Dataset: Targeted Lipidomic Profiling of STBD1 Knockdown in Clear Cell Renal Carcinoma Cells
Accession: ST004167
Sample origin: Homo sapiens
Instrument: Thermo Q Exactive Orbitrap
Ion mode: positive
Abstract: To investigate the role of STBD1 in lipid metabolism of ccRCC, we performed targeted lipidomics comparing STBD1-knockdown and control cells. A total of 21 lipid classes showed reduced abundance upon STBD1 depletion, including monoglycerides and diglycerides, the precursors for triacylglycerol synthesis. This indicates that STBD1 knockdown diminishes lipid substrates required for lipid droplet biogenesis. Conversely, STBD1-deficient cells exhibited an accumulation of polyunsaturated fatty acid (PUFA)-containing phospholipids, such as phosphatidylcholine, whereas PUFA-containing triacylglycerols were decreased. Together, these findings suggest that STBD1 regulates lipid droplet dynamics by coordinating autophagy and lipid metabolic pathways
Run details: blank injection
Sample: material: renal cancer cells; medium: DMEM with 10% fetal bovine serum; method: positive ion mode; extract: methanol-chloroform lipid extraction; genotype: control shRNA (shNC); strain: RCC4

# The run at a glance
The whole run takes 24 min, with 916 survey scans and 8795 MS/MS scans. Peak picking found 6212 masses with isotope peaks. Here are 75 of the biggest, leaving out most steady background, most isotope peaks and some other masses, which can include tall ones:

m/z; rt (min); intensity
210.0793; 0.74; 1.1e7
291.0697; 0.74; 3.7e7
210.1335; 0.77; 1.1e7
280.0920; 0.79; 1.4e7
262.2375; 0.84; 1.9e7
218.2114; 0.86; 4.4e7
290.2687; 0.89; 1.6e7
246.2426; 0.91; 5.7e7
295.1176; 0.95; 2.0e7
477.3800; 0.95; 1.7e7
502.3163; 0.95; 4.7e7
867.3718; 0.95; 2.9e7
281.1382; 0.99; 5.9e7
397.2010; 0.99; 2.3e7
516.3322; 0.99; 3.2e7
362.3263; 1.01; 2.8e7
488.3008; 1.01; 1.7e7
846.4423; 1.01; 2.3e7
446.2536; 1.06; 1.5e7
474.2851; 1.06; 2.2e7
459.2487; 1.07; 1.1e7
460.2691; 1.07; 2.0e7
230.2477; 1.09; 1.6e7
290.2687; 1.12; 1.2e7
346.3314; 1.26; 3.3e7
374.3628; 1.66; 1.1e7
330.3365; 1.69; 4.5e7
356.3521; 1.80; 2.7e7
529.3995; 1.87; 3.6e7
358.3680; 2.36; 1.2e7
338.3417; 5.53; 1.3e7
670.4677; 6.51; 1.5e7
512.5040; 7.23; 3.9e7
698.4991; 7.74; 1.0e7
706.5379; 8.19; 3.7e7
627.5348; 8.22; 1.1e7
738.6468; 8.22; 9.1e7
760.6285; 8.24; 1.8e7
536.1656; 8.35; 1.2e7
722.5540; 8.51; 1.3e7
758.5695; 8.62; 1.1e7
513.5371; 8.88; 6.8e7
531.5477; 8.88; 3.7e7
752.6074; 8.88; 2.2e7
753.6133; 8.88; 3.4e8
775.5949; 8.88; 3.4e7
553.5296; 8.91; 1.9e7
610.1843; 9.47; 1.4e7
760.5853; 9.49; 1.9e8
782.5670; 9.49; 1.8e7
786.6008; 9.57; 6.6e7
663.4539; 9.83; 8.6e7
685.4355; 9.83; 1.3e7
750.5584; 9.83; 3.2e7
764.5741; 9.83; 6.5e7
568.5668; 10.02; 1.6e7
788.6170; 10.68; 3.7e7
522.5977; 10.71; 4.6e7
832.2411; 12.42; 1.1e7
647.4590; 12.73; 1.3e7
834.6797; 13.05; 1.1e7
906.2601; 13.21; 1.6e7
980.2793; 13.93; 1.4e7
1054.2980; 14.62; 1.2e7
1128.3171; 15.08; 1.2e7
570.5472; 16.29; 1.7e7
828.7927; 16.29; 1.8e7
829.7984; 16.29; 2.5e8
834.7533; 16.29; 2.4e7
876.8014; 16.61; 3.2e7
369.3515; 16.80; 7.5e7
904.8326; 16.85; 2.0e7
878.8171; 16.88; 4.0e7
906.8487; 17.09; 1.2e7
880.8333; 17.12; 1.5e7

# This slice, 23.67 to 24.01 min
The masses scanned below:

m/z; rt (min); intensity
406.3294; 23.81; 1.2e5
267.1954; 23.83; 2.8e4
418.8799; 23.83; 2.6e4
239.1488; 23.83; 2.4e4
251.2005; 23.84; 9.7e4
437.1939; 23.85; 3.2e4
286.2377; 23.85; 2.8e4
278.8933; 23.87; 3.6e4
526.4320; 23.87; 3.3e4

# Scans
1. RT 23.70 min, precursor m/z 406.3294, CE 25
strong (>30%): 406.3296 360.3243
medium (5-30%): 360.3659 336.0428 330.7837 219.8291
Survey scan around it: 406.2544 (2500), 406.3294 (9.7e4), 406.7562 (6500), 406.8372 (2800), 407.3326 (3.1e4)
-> Losses from the precursor: CH2O2 to 360.3243. Ion formula probably C23H45NNaO3+. This scan alone may not settle the call.
Possible structures for C23H45NO3 [M+Na]+ (probability):
0.21 Serinolamide A, CCCCCCCCCCCCCC=CCCC(=O)N(C)C(CO)COC
0.03 11-(dodecanoylamino)undecanoic acid, CCCCCCCCCCCC(=O)NCCCCCCCCCCC(=O)O
0.76 not listed

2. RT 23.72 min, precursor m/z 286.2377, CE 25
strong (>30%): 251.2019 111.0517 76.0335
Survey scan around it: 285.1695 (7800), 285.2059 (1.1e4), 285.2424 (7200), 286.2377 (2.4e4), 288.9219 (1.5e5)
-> Losses from the precursor: H2O + NH3 to 251.2019. Ion formula probably C16H32NO3+.

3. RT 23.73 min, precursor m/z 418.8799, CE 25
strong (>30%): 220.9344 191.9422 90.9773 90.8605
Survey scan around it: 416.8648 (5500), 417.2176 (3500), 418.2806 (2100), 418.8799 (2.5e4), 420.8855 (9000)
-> Reads as inorganic or metal-containing ion.

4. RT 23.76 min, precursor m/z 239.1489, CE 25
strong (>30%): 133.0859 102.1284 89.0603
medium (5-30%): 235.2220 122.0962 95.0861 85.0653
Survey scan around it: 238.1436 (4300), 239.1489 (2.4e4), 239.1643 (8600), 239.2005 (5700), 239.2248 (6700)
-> Peaks explained: 133.0859 C6H13O3+, 95.0861 C7H11+, 89.0603 C4H9O2+, 85.0653 C5H9O+. Tentatively pentaethylene glycol, OCCOCCOCCOCCOCCO (C10H22O6, [M+H]+). The spectrum may be mixed.
Possible structures for C10H22O6 [M+H]+ (probability):
0.51 pentaethylene glycol, OCCOCCOCCOCCOCCO
0.49 not listed

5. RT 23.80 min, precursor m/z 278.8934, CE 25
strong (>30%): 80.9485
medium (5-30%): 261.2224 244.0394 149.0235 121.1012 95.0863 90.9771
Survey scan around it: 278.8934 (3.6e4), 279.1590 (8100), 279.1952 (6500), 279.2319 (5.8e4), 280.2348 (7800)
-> Reads as inorganic or metal-containing ion. This scan alone may not settle the call. The spectrum may be mixed.

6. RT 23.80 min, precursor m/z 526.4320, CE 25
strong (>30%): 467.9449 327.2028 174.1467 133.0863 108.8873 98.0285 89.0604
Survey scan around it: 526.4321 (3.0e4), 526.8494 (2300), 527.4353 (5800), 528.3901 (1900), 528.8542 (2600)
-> Likely formula C27H56O8 ([M+NH4]+, ion C27H60NO8+). Likely class: Organooxygen compounds.
Possible structures for C27H56O8 [M+NH4]+ (probability):
0.18 CCCCCCCCCCCCCOCCOCCOCCOCCOCCOCCOCCO
0.04 CC(C)CCCCCCCCCCOCCOCCOCCOCCOCCOCCOCCO
0.03 CCCCCCCCCCCC(C)OCCOCCOCCOCCOCCOCCOCCO (in silico)
0.75 not listed

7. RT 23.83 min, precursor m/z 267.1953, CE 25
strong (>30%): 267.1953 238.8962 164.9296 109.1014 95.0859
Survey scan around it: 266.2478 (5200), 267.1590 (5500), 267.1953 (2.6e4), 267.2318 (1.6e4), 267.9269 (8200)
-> Ion formula probably C16H27O3+. This scan alone may not settle the call. The spectrum may be mixed.

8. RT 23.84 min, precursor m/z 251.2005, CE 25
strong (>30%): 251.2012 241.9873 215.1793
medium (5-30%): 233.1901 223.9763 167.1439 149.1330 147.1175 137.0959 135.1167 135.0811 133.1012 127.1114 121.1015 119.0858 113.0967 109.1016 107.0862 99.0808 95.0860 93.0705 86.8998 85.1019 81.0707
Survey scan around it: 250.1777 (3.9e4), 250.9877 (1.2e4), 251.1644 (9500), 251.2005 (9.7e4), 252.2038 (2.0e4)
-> Losses from the precursor: H2O to 233.1901, 2 H2O to 215.1793. Assigned ions: 147.1175 C11H15+, 121.1015 C9H13+, 95.0860 C7H11+, 81.0707 C6H9+. Composition C16H27O2+; not identified further.

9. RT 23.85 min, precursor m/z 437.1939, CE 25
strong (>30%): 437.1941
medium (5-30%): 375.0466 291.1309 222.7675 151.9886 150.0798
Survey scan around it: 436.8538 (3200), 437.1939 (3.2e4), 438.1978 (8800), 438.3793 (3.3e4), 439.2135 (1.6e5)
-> Ion formula probably C24H30NaO6+. Another ion of the same compound would help confirm this.

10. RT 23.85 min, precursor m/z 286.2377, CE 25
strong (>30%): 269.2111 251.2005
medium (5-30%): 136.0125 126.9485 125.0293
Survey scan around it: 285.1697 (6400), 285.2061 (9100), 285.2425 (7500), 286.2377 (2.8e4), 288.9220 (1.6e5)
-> Composition C16H32NO3+; not identified further. This scan alone may not settle the call.

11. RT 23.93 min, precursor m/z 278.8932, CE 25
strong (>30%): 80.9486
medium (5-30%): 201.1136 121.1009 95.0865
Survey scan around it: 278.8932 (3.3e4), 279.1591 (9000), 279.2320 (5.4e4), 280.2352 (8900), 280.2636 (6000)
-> Reads as inorganic or metal-containing ion. This scan alone may not settle the call. The spectrum may be mixed.

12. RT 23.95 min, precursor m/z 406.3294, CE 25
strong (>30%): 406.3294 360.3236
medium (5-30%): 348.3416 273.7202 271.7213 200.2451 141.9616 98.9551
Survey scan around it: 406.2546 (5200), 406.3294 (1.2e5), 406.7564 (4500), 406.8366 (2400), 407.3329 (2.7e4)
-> Ion formula probably C23H45NNaO3+. This scan alone may not settle the call.

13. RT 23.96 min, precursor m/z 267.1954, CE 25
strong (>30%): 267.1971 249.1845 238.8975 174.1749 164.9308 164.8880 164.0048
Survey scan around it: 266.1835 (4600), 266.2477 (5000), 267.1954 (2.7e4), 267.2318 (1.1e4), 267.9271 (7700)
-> Composition C16H27O3+; not identified further. This scan alone may not settle the call. Some main peaks are unassigned, so the spectrum may be mixed.

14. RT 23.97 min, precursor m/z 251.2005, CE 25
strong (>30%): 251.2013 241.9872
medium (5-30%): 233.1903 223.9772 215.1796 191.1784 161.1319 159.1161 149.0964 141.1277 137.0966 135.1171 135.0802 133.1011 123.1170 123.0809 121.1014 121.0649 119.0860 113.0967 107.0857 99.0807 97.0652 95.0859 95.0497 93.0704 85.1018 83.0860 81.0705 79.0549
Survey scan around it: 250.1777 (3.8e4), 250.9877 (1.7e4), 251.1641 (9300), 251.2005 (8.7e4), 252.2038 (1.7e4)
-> Losses from the precursor: H2O to 233.1903, 2 H2O to 215.1796. Assigned product ions: 233.1903 C16H25O+, 215.1796 C16H23+. Composition C16H27O2+; not identified further.

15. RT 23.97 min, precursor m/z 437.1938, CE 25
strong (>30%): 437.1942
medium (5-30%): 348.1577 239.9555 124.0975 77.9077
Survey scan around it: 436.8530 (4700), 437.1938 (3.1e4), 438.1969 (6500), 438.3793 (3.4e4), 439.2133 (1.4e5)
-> Ion formula probably C24H30NaO6+. Another ion of the same compound would help confirm this.

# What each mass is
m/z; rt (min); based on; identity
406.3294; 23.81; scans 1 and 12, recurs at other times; tentatively C23H45NNaO3+ (perhaps background, or a peak's tail)
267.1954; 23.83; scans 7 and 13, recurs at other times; tentatively C16H27O3+ (the spectrum may be mixed) (perhaps background, or a peak's tail)
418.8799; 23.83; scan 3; probably an inorganic or metal-containing ion
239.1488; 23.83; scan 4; tentatively pentaethylene glycol, C10H22O6 [M+H]+ (the spectrum may be mixed), usually a lab contaminant
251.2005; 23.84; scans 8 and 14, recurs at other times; C16H27O2+ (perhaps background, or a peak's tail)
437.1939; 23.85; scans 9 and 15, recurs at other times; tentatively C24H30NaO6+ (perhaps background, or a peak's tail)
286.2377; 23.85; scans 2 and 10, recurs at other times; tentatively C16H32NO3+ (perhaps background, or a peak's tail)
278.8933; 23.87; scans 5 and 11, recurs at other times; probably an inorganic or metal-containing ion (perhaps background, or a peak's tail)
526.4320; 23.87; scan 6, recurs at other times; probably C27H56O8 [M+NH4]+ (perhaps background, or a peak's tail)